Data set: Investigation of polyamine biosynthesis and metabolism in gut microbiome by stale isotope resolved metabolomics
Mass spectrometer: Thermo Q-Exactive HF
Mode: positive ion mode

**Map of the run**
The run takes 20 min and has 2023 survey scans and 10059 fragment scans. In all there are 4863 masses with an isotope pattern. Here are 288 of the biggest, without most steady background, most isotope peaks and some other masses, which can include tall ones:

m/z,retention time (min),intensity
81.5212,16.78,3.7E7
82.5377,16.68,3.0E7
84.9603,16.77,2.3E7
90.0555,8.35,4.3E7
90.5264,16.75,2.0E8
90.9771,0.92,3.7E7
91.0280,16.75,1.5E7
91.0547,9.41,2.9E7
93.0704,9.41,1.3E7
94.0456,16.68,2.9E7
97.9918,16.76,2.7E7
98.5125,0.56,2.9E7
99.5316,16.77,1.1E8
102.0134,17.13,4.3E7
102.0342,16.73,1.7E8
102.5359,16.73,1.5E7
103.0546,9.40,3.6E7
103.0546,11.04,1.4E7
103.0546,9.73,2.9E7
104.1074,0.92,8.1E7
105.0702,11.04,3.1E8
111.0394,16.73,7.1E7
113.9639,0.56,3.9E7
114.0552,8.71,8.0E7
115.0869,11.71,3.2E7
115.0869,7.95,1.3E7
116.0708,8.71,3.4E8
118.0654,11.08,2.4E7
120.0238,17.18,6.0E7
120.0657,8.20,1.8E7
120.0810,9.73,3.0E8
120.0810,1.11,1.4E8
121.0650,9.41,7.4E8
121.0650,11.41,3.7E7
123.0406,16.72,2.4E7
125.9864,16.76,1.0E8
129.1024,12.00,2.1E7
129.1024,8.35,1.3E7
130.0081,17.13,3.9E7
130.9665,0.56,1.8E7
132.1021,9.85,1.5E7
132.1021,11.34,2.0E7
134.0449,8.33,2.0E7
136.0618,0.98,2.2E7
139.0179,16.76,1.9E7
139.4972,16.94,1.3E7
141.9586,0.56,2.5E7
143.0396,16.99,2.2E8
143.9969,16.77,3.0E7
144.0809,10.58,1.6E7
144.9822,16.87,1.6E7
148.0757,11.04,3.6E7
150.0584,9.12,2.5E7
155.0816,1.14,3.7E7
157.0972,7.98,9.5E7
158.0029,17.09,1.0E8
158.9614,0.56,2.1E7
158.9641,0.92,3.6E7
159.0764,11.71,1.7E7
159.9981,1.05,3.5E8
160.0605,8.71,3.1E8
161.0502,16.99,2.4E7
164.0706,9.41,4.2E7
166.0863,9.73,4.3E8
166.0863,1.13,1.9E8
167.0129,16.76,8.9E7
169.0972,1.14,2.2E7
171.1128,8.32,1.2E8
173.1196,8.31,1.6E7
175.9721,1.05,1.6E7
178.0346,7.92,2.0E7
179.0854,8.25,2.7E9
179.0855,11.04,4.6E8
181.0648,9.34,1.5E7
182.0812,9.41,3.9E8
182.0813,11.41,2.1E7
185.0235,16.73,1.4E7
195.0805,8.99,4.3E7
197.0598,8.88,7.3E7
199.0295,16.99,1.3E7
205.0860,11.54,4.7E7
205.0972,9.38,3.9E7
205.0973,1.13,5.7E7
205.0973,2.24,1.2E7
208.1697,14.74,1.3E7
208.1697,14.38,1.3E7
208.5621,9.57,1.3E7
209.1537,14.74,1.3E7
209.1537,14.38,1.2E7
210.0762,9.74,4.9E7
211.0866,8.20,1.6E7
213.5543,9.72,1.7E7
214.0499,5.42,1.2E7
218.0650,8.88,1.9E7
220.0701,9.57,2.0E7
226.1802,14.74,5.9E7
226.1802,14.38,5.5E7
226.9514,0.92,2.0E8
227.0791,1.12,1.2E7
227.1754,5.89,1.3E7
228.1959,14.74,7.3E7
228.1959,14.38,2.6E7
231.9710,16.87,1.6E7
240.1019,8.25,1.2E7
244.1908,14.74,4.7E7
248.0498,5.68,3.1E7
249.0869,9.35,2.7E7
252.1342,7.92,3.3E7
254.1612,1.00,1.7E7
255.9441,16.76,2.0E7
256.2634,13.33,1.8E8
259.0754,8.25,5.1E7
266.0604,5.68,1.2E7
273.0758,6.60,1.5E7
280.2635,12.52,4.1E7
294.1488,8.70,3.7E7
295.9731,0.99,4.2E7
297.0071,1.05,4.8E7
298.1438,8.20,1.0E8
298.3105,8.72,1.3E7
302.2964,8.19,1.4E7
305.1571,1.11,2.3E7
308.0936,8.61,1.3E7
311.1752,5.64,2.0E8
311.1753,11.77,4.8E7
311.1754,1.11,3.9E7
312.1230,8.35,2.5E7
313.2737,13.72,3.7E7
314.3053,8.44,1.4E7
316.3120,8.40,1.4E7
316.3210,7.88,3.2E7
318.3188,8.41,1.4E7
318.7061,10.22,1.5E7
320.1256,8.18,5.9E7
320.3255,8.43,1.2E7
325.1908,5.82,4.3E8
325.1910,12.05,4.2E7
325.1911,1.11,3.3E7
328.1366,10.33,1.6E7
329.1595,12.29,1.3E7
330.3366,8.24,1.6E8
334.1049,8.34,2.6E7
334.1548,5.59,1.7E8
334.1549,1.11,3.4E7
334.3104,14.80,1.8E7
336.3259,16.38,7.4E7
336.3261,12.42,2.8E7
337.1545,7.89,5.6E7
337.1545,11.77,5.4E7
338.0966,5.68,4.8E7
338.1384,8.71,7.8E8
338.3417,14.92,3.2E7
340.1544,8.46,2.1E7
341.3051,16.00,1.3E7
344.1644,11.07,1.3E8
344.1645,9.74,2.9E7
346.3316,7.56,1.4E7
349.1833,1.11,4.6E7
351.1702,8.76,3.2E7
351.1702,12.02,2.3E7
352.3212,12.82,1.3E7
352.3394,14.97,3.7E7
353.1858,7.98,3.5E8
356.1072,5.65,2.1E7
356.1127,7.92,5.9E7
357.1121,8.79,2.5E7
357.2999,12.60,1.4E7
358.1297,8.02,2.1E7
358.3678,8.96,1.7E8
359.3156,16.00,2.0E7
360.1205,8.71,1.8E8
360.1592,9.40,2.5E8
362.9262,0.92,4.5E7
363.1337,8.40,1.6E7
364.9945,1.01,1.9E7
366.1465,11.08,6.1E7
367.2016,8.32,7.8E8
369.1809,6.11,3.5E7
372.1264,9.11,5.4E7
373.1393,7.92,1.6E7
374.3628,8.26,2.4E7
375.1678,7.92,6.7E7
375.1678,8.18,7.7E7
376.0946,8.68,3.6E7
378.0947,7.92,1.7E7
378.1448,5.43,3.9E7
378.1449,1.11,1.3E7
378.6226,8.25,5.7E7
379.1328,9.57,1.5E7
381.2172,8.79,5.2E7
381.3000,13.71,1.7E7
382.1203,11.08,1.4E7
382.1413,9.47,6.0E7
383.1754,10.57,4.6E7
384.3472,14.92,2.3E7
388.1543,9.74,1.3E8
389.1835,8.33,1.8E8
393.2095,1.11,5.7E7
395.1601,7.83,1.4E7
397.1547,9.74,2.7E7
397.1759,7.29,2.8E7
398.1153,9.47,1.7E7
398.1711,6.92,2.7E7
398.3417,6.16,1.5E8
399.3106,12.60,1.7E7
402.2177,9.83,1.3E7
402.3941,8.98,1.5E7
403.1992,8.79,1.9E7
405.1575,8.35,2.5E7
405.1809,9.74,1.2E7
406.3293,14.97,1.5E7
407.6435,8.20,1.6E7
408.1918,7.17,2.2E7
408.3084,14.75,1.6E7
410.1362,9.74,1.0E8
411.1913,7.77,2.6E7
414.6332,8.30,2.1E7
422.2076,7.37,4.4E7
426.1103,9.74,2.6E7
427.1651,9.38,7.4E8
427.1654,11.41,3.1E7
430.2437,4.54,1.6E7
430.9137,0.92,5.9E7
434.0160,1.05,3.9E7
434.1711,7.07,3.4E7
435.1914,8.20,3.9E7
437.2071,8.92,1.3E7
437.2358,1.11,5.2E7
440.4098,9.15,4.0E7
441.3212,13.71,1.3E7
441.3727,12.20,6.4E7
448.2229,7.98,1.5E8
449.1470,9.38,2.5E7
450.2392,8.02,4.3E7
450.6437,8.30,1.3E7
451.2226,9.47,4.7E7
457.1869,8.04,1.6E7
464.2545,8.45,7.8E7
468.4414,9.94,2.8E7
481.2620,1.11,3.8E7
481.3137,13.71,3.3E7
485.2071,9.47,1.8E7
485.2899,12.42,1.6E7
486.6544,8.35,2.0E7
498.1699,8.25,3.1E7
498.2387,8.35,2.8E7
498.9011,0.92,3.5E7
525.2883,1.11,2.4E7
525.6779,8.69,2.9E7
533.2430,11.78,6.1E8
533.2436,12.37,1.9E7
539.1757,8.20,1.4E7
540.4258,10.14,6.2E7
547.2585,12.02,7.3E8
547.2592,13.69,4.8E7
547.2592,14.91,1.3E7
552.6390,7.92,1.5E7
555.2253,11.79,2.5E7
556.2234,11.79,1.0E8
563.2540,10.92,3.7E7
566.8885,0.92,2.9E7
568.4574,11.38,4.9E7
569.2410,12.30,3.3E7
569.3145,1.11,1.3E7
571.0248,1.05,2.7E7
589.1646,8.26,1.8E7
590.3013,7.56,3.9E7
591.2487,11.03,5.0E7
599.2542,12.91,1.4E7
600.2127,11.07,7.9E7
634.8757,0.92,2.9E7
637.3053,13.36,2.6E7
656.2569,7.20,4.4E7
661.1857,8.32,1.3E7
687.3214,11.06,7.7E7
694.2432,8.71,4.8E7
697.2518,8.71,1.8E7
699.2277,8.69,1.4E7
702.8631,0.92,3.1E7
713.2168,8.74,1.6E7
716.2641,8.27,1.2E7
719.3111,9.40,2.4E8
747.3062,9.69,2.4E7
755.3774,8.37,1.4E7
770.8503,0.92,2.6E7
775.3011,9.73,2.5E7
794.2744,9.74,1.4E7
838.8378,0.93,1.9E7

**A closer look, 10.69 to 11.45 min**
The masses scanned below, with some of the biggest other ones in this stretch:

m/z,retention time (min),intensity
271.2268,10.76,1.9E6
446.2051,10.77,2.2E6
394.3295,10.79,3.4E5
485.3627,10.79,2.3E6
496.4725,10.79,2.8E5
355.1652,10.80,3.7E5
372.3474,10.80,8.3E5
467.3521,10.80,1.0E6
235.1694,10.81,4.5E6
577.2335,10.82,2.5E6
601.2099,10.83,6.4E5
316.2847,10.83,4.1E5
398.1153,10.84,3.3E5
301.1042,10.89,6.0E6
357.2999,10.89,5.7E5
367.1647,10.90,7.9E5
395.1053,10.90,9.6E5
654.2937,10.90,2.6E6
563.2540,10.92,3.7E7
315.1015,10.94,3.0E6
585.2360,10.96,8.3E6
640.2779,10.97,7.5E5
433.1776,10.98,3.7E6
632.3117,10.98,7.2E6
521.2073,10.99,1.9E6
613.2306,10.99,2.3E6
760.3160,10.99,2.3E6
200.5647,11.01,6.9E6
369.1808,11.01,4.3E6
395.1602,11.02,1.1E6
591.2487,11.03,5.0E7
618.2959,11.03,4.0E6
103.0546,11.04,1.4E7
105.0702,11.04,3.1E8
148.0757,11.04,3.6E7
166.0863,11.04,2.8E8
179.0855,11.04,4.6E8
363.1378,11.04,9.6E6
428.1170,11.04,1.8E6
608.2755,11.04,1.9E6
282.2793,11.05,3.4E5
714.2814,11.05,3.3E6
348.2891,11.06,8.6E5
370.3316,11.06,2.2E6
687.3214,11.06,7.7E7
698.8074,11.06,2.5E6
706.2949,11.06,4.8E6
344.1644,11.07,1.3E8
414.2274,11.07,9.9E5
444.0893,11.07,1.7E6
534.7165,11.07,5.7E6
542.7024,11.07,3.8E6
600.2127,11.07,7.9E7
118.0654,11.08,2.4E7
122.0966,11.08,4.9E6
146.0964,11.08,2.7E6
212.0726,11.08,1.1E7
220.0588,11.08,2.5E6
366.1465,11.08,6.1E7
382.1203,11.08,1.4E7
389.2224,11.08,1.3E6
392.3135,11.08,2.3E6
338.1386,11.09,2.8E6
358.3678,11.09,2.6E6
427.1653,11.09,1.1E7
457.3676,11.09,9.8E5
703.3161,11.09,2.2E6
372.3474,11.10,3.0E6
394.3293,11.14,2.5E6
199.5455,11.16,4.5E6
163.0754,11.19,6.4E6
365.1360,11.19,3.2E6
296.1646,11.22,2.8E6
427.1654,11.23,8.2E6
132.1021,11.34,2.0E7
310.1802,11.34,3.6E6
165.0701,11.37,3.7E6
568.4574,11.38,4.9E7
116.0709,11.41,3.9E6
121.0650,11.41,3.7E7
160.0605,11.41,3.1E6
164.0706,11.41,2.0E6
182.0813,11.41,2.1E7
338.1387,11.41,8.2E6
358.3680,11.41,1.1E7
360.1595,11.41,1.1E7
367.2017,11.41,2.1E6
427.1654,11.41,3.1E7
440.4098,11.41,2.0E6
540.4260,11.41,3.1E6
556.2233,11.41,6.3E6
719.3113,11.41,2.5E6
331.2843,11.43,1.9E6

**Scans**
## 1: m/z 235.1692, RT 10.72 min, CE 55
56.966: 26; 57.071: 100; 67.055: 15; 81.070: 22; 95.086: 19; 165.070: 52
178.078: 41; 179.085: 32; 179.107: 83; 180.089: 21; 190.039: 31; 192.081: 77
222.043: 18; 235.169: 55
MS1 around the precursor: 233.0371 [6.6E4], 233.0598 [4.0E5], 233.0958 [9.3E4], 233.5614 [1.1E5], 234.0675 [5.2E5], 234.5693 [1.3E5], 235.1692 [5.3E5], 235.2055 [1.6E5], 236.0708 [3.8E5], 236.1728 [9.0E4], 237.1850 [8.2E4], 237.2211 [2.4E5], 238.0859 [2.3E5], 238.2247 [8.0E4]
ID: Losses from the precursor: C4H8 to 179.107. Fragment formulas: 179.107 C11H15O2+, 81.070 C6H9+, 57.071 C4H9+. Ion formula C15H23O2+; adduct and structure open.

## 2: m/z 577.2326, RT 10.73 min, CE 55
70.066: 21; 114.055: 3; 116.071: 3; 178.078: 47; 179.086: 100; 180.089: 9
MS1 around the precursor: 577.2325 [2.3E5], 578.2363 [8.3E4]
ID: Assigned product ions: 179.086 C14H11+, 70.066 C4H8N+. [M+H]+ of C35H32N2O6; best candidate, uncertain: 2,5-bis(9H-fluoren-9-ylmethoxycarbonylamino)pentanoic acid, O=C(NCCCC(NC(=O)OCC1c2ccccc2-c2ccccc21)C(=O)O)OCC1c2ccccc2-c2ccccc21. Estimated probability 0.68.
Possible structures for C35H32N2O6 [M+H]+ (probability):
- 2,5-bis(9H-fluoren-9-ylmethoxycarbonylamino)pentanoic acid, O=C(NCCCC(NC(=O)OCC1c2ccccc2-c2ccccc21)C(=O)O)OCC1c2ccccc2-c2ccccc21: 0.68
- NCCCC(C(=O)O)N(C(=O)OCC1c2ccccc2-c2ccccc21)C(=O)OCC1c2ccccc2-c2ccccc21: 0.03
- not listed: 0.29

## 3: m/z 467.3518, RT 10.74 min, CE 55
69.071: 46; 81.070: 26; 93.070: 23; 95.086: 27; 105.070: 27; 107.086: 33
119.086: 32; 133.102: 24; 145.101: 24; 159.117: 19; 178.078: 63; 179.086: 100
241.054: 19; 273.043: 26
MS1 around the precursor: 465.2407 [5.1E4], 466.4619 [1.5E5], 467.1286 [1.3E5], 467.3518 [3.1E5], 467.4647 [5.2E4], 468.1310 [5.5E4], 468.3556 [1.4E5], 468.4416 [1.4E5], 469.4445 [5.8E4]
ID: Best ion formula, uncertain: C31H47O3+. Another ion of the same compound would help confirm this. Estimated probability 0.78.

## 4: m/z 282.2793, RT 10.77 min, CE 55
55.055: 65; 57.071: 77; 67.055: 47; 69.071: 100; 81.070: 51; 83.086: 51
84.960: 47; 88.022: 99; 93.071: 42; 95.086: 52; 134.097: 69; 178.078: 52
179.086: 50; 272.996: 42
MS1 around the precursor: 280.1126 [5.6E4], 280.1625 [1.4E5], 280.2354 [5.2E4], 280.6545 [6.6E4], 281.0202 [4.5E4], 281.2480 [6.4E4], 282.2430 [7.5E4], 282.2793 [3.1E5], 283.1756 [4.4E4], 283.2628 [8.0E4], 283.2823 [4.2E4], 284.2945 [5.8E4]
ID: Ion formula C18H36NO+; adduct and structure open.

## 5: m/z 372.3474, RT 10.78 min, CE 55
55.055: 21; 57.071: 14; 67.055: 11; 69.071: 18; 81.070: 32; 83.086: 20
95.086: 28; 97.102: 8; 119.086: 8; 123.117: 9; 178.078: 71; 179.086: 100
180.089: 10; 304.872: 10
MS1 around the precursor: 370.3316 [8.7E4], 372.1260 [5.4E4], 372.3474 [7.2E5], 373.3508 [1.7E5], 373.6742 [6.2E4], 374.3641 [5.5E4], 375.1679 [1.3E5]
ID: Fragments: 95.086 C7H11+, 81.070 C6H9+. Ion C22H46NO3+, likely [M+NH4]+ of C22H42O3; structure open.

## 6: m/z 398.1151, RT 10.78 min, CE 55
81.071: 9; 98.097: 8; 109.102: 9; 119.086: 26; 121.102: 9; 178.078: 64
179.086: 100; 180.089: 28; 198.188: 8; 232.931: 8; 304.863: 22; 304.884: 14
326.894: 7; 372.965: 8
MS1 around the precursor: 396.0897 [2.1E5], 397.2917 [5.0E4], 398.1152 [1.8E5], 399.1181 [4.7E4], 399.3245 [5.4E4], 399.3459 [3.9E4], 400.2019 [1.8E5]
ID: Ion C23H21KNO3+, likely [M+K]+ of C23H21NO3; structure open. Estimated probability 0.90. Class: Fluorenes. Another ion of the same compound would help confirm this.

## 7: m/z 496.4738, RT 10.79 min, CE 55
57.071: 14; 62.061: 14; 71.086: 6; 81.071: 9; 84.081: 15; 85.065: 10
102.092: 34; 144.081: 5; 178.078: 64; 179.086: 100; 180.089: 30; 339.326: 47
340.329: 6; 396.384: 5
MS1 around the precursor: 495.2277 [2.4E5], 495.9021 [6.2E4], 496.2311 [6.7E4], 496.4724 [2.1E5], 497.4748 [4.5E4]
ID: Small ions: 102.092 C5H12NO+, 85.065 C5H9O+, 84.081 C5H10N+, 81.071 C6H9+. No confident formula. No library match.

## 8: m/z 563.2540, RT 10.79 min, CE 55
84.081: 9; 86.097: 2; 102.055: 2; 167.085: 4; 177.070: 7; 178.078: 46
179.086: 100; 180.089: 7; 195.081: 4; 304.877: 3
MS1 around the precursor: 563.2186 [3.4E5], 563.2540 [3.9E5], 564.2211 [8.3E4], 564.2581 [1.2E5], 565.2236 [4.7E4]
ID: Peaks explained: 179.086 C14H11+, 84.081 C5H10N+. Best ion formula, uncertain: C35H35N2O5+. Estimated probability 0.77. Class: Fluorenes.

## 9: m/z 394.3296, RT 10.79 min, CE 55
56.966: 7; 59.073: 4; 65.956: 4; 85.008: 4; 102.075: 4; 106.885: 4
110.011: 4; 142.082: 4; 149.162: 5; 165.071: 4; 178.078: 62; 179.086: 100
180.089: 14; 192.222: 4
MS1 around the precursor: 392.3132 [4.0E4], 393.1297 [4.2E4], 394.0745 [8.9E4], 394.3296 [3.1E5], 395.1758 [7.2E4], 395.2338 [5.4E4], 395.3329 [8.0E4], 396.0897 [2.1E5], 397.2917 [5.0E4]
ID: Best ion formula, uncertain: C22H45NNaO3+. Another ion of the same compound would help confirm this.

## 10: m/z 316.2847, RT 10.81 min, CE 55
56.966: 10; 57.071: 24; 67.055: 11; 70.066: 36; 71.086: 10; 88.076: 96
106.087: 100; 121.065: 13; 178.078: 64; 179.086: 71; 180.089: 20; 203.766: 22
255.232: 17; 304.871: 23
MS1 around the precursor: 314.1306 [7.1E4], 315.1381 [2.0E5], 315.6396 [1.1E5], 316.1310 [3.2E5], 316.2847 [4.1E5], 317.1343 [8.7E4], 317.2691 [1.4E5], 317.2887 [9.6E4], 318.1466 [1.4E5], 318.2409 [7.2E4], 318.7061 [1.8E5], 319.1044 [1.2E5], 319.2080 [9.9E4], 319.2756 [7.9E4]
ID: Fragments: 106.087 C4H12NO2+, 88.076 C4H10NO+, 70.066 C4H8N+. Ion C18H38NO3+, likely [M+H]+ of C18H37NO3; structure open. Estimated probability 0.85. Class: Fatty Acyls. The spectrum may be mixed.
Possible structures for C18H37NO3 [M+H]+ (probability):
- N,N-bis(2-hydroxyethyl)tetradecanamide, CCCCCCCCCCCCCC(=O)N(CCO)CCO: 0.21
- not listed: 0.79

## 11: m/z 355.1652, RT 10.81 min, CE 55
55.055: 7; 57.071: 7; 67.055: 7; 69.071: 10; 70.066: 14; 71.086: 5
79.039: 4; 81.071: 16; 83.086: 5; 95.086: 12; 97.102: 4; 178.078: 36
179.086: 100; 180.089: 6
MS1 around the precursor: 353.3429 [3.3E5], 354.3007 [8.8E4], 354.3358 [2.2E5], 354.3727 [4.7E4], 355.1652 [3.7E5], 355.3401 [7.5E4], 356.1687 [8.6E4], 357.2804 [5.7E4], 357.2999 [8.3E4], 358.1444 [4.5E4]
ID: Best ion formula, uncertain: C20H23N2O4+. Estimated probability 0.61.
Possible structures for C20H22N2O4 [M+H]+ (probability):
- NCCCC(NC(=O)OCC1c2ccccc2-c2ccccc21)C(=O)O: 0.39
- not listed: 0.61

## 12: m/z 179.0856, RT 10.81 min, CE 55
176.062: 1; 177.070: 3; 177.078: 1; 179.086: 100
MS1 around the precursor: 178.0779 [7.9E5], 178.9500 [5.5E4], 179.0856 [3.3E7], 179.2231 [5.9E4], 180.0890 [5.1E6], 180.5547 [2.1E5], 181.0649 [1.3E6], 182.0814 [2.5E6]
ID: Ion formula C14H11+; adduct and structure open.

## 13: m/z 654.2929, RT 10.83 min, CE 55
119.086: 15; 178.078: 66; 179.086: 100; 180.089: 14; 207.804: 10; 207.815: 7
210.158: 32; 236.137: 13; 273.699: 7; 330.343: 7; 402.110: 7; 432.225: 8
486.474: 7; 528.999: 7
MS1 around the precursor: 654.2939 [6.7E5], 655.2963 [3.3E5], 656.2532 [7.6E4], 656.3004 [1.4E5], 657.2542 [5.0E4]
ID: Fragment formulas: 210.158 C9H21N3NaO+, 179.086 C14H11+. Best ion formula, uncertain: C39H41N3NaO5+. Estimated probability 0.66.

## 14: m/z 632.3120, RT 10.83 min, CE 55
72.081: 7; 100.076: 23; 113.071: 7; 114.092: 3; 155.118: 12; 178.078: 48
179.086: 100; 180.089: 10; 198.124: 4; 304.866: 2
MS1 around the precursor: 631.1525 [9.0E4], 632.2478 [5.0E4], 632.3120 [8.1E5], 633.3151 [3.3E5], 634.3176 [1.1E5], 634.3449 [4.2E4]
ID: Small ions: 155.118 C8H15N2O+, 113.071 C5H9N2O+, 100.076 C5H10NO+, 72.081 C4H10N+. No confident formula. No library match.

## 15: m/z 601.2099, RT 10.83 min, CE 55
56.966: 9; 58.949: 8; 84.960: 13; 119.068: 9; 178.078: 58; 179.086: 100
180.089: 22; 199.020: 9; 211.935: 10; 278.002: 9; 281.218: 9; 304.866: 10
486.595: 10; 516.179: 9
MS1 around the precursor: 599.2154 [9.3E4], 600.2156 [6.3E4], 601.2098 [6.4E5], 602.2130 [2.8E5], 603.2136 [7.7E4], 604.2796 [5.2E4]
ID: Best ion formula, uncertain: C35H34KN2O5+. Estimated probability 0.76. Class: Fluorenes. Another ion of the same compound would help confirm this.

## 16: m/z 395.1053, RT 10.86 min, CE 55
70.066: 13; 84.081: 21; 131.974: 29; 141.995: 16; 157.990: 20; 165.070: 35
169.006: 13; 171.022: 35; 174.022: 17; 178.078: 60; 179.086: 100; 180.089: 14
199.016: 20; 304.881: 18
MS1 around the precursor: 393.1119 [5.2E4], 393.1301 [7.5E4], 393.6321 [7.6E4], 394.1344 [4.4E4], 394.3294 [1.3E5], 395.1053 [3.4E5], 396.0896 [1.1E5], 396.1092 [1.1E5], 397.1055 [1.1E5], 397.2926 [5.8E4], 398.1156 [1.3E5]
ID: Small ions: 84.081 C5H10N+. No confident formula. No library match.

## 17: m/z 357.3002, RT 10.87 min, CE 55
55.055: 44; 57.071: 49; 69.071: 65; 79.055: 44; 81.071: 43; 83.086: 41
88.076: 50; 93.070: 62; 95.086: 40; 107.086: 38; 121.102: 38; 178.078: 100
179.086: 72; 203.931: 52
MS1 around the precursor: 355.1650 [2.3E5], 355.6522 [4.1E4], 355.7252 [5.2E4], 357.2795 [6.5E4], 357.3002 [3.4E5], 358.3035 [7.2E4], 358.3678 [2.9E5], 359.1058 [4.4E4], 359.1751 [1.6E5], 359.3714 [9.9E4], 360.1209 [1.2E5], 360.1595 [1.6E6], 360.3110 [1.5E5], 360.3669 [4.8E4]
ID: Small ions: 93.070 C7H9+, 88.076 C4H10NO+, 83.086 C6H11+, 81.071 C6H9+, 79.055 C6H7+. No confident formula. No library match.

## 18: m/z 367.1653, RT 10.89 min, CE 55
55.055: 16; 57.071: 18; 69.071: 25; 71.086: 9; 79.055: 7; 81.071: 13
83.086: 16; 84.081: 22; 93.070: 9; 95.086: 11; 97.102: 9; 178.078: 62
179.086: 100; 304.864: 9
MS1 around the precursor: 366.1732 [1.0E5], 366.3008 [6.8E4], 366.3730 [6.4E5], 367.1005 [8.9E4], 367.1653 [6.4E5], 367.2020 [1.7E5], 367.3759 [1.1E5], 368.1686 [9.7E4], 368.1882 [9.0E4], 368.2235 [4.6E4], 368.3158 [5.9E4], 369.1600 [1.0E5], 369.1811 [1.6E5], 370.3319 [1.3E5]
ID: Best ion formula, uncertain: C21H23N2O4+. A better scan would help confirm this. Estimated probability 0.76. The spectrum may be mixed.

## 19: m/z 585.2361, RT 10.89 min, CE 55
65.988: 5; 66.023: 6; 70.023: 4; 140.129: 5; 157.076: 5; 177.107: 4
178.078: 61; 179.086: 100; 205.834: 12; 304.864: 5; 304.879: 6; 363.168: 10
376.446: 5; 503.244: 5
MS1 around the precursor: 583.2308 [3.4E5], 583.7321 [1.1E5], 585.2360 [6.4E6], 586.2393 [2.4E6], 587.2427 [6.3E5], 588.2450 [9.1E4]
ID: Best ion formula, uncertain: C35H34N2NaO5+. Estimated probability 0.76. Class: Fluorenes. Another ion of the same compound would help confirm this.

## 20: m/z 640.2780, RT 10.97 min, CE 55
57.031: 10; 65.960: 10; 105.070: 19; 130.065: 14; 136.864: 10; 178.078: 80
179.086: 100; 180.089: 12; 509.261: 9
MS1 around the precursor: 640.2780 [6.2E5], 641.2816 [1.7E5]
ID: Small ions: 130.065 C9H8N+, 105.070 C8H9+. No confident formula. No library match.

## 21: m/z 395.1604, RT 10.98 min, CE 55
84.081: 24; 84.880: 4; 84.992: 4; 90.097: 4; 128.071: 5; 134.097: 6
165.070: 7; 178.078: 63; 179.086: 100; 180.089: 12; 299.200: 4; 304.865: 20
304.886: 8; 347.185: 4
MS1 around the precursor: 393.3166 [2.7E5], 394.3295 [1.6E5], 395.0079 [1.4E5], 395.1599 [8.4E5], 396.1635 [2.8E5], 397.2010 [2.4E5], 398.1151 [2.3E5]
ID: Peaks explained: 179.086 C14H11+, 165.070 C13H9+, 134.097 C9H12N+, 128.071 C6H10NO2+, 84.992 C3HO3+, 84.081 C5H10N+. Best ion formula, uncertain: C22H23N2O5+. Estimated probability 0.70.
Possible structures for C22H22N2O5 [M+H]+ (probability):
- O=C(O)CN1CCCC(NC(=O)OCC2c3ccccc3-c3ccccc32)C1=O: 0.16
- COC(c1ccccc1)(c1ccccc1)C(Oc1nc(C)cc(CO)n1)C(=O)O: 0.07
- O=C(O)CNC(=O)C1CCCN1C(=O)OCC1c2ccccc2-c2ccccc21: 0.05
- not listed: 0.72

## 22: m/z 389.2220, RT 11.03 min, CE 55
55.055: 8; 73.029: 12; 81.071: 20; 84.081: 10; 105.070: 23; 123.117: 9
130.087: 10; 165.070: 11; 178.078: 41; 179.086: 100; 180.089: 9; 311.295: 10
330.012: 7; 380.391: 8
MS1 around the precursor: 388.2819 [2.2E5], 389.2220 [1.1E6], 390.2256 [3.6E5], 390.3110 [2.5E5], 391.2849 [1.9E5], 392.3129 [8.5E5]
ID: Small ions: 130.087 C6H12NO2+, 123.117 C9H15+, 105.070 C8H9+, 84.081 C5H10N+, 81.071 C6H9+. No confident formula. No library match.

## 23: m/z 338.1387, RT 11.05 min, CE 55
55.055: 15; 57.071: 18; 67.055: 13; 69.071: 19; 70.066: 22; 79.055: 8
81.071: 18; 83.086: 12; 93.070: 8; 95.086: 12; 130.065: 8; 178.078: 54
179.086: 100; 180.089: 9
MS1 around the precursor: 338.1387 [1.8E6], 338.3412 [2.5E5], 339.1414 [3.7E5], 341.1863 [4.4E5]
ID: Ion formula C20H20NO4+; adduct and structure open. Estimated probability 1.00. Class: Fluorenes.

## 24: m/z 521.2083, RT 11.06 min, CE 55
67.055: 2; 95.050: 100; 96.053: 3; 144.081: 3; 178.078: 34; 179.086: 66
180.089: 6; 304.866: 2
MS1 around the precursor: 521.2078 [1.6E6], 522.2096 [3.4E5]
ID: Small ions: 95.050 C6H7O+. Formula candidates: C20H33N4O12+ 0.09. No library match.

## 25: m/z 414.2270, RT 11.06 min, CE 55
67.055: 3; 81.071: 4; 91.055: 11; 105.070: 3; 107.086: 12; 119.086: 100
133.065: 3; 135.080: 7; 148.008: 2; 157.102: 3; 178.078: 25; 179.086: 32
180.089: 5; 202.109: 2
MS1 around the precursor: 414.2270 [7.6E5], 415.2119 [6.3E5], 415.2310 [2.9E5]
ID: Assigned product ions: 179.086 C14H11+, 119.086 C9H11+, 107.086 C8H11+. Best ion formula, uncertain: C24H32NO5+. Estimated probability 0.58.

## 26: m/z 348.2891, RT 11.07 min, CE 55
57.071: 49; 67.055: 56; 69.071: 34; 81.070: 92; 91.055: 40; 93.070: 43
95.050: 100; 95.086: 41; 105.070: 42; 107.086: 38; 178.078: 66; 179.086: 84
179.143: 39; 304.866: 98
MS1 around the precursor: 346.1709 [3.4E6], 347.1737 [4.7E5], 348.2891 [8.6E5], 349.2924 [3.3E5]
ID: Peaks explained: 95.050 C6H7O+, 81.070 C6H9+, 67.055 C5H7+. Best ion formula, uncertain: C22H38NO2+. Estimated probability 0.81.

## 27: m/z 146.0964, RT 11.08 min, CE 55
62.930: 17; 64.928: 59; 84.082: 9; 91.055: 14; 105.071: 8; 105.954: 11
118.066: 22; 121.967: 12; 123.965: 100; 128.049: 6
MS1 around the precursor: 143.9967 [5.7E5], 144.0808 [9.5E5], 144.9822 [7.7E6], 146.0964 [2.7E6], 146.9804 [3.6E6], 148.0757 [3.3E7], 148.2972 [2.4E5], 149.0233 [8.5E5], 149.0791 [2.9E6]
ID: Losses from the precursor: C2H4 to 118.066. Ion formula C10H12N+; adduct and structure open. Another ion of the same compound would help confirm this. Much of the strong signal is not assigned to this ion.

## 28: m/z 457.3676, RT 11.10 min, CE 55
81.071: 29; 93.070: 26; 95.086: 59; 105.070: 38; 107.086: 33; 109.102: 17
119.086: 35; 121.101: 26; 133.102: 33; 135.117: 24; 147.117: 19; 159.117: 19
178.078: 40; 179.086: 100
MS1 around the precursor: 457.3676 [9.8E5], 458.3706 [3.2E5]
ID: Fragment formulas: 179.086 C14H11+, 133.102 C10H13+, 119.086 C9H11+, 107.086 C8H11+, 105.070 C8H9+, 95.086 C7H11+. Ion formula C30H49O3+; adduct and structure open. Estimated probability 1.00. Class: Prenol lipids.

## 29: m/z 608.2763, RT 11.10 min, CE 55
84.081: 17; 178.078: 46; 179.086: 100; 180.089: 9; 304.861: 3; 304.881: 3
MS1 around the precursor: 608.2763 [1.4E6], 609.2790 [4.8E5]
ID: Assigned ions: 179.086 C14H11+, 84.081 C5H10N+. [M+NH4]+ of C36H34N2O6; best candidate, uncertain: Fmoc-Lys(Fmoc)-OH, O=C(NCCCCC(NC(=O)OCC1c2ccccc2-c2ccccc21)C(=O)O)OCC1c2ccccc2-c2ccccc21. Estimated probability 0.67.
Possible structures for C36H34N2O6 [M+NH4]+ (probability):
- Fmoc-Lys(Fmoc)-OH, O=C(NCCCCC(NC(=O)OCC1c2ccccc2-c2ccccc21)C(=O)O)OCC1c2ccccc2-c2ccccc21: 0.67
- CC(CCCNC(=O)OCC1c2ccccc2-c2ccccc21)(NC(=O)OCC1c2ccccc2-c2ccccc21)C(=O)O: 0.03
- NC(CCCCN(C(=O)OCC1c2ccccc2-c2ccccc21)C(=O)OCC1c2ccccc2-c2ccccc21)C(=O)O: 0.03
- not listed: 0.27

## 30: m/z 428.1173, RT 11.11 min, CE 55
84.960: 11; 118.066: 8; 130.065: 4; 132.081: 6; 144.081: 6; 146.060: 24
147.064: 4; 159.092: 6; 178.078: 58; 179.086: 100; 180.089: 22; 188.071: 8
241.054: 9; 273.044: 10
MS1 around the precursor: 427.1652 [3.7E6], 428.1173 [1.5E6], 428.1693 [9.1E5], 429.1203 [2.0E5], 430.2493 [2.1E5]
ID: Small ions: 159.092 C10H11N2+, 146.060 C9H8NO+, 144.081 C10H10N+, 132.081 C9H10N+, 118.066 C8H8N+. No confident formula. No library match.

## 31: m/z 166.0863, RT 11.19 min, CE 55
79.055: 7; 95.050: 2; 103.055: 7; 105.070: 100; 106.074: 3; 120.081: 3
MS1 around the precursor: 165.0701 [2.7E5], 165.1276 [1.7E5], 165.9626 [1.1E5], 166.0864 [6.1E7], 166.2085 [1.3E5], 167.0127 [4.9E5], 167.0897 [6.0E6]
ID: Fragments: 105.070 C8H9+, 103.055 C8H7+, 79.055 C6H7+. Ion formula C9H12NO2+; adduct and structure open. Estimated probability 1.00.

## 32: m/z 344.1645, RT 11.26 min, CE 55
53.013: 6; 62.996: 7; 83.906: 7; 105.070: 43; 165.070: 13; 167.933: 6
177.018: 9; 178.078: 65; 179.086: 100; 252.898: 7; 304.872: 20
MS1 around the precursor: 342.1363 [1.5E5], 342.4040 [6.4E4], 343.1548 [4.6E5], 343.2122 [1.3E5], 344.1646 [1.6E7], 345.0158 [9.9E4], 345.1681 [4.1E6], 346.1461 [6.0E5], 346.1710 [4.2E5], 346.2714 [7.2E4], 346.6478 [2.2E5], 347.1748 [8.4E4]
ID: Fragments: 179.086 C14H11+, 105.070 C8H9+. Ion formula C23H22NO2+; adduct and structure open. Estimated probability 0.99.

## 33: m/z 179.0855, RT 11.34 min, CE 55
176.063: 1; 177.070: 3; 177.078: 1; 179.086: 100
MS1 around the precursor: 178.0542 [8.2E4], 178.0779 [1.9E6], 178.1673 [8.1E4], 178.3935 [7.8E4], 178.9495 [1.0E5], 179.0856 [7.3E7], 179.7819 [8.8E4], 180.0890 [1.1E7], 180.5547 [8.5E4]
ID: Ion formula C14H11+; adduct and structure open.

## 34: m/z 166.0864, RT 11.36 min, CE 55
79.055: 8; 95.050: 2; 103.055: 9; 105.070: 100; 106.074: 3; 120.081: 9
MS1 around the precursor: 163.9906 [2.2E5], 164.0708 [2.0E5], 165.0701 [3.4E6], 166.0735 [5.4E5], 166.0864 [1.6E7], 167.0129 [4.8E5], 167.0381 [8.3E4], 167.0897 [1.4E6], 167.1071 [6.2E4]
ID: Assigned product ions: 120.081 C8H10N+, 105.070 C8H9+, 103.055 C8H7+, 79.055 C6H7+. Ion formula C9H12NO2+; adduct and structure open. Estimated probability 1.00.

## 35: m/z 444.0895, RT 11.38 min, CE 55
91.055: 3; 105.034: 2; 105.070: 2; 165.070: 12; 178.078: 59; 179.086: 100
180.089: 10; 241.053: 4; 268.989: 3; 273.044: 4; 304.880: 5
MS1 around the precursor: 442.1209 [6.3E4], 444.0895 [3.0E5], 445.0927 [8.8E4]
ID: No confident formula. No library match.

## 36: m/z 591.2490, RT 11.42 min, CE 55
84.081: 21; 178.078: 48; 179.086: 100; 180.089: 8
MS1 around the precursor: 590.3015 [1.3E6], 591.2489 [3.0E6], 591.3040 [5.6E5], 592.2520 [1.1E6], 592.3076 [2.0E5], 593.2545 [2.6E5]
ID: This mass peaks at the same time as that of scan 29, and the two masses fit one molecule, C36H34N2O6, as [M+NH4]+ there and [M+H]+ here. The ion is then C36H35N2O6+.

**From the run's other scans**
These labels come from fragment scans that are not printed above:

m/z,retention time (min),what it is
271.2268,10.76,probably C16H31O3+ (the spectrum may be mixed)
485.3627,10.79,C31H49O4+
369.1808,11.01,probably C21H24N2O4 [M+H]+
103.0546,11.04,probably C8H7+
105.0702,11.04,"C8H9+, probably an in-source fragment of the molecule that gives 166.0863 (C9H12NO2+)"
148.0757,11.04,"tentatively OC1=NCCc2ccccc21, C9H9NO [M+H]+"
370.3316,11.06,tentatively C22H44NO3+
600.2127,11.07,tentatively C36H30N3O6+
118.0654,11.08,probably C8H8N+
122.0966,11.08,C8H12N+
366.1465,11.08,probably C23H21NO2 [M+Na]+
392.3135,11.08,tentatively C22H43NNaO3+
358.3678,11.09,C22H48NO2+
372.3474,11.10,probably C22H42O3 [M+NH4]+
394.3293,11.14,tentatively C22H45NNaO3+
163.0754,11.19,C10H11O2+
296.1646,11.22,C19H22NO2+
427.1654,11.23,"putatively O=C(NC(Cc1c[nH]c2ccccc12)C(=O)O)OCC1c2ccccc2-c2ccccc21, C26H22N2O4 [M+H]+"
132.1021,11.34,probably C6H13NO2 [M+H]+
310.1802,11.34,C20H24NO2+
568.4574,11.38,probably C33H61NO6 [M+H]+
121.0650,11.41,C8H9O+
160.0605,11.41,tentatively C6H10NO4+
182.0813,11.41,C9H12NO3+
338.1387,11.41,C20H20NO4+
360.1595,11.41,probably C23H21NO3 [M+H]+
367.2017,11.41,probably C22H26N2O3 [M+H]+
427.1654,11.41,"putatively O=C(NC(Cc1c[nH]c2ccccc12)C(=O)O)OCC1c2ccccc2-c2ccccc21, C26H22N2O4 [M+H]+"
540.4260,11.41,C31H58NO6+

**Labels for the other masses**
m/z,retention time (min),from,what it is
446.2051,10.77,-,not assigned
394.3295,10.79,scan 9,tentatively C22H45NNaO3+
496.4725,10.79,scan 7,not assigned
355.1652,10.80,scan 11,tentatively C20H23N2O4+
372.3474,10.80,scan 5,probably C22H42O3 [M+NH4]+
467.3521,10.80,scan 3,tentatively C31H47O3+
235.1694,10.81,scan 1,probably C15H23O2+
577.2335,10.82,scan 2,"tentatively 2,5-bis(9H-fluoren-9-ylmethoxycarbonylamino)pentanoic acid, C35H32N2O6 [M+H]+"
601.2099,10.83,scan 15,tentatively C35H34KN2O5+
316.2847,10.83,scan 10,probably C18H37NO3 [M+H]+ (the spectrum may be mixed)
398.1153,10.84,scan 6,probably C23H21NO3 [M+K]+
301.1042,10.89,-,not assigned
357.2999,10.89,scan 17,not assigned
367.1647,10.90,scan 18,tentatively C21H23N2O4+ (the spectrum may be mixed)
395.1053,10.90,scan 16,not assigned
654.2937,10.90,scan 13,tentatively C39H41N3NaO5+
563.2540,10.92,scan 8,tentatively C35H35N2O5+
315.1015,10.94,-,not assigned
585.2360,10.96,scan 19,tentatively C35H34N2NaO5+
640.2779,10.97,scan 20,not assigned
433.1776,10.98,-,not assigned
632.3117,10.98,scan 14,not assigned
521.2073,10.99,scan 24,not assigned
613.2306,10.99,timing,probably [M+Na]+ of the molecule that gives 608.2755 (tentatively Fmoc-Lys(Fmoc)-OH)
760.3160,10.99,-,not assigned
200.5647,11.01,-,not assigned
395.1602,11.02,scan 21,tentatively C22H23N2O5+
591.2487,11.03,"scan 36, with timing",probably [M+H]+ of the molecule that gives 608.2755 (tentatively Fmoc-Lys(Fmoc)-OH)
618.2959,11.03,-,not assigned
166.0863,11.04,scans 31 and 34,C9H12NO2+
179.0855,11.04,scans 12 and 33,probably C14H11+
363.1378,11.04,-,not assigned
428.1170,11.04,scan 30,not assigned
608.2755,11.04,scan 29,"tentatively Fmoc-Lys(Fmoc)-OH, C36H34N2O6 [M+NH4]+"
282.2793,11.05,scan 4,probably C18H36NO+
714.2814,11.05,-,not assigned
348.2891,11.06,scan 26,tentatively C22H38NO2+
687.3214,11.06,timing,probably [2M+H]+ of the molecule that gives 366.1465 (C23H21NO2)
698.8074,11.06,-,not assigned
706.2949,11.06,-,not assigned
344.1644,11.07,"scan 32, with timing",probably [M+H]+ of the molecule that gives 366.1465 (C23H21NO2)
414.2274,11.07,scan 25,tentatively C24H32NO5+
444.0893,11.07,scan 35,not assigned
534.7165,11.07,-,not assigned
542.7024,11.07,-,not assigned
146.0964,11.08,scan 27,probably C10H12N+ (the spectrum may be mixed)
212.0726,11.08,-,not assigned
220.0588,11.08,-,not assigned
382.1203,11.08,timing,probably [M+K]+ of the molecule that gives 366.1465 (C23H21NO2)
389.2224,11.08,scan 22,not assigned
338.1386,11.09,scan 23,C20H20NO4+
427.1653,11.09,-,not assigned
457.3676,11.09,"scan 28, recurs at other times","C30H49O3+ (perhaps background, or a peak's tail)"
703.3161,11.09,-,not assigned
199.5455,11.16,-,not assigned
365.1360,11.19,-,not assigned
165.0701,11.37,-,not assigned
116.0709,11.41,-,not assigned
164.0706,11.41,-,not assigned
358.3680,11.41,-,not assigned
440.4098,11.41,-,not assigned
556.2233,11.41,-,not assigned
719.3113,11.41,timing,probably [2M+H]+ of the molecule that gives 360.1595 (C23H21NO3)
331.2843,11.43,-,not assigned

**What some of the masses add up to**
- At 11.04 min, 3 masses probably come from one molecule, tentatively Fmoc-Lys(Fmoc)-OH (C36H34N2O6): 608.2755 [M+NH4]+, 591.2487 [M+H]+ and 613.2306 [M+Na]+.
- At 11.08 min, 4 masses probably come from one molecule, C23H21NO2: 366.1465 [M+Na]+, 344.1644 [M+H]+, 382.1203 [M+K]+ and 687.3214 [2M+H]+.
- At 11.41 min, 2 masses probably come from one molecule, C23H21NO3: 360.1595 [M+H]+ and 719.3113 [2M+H]+.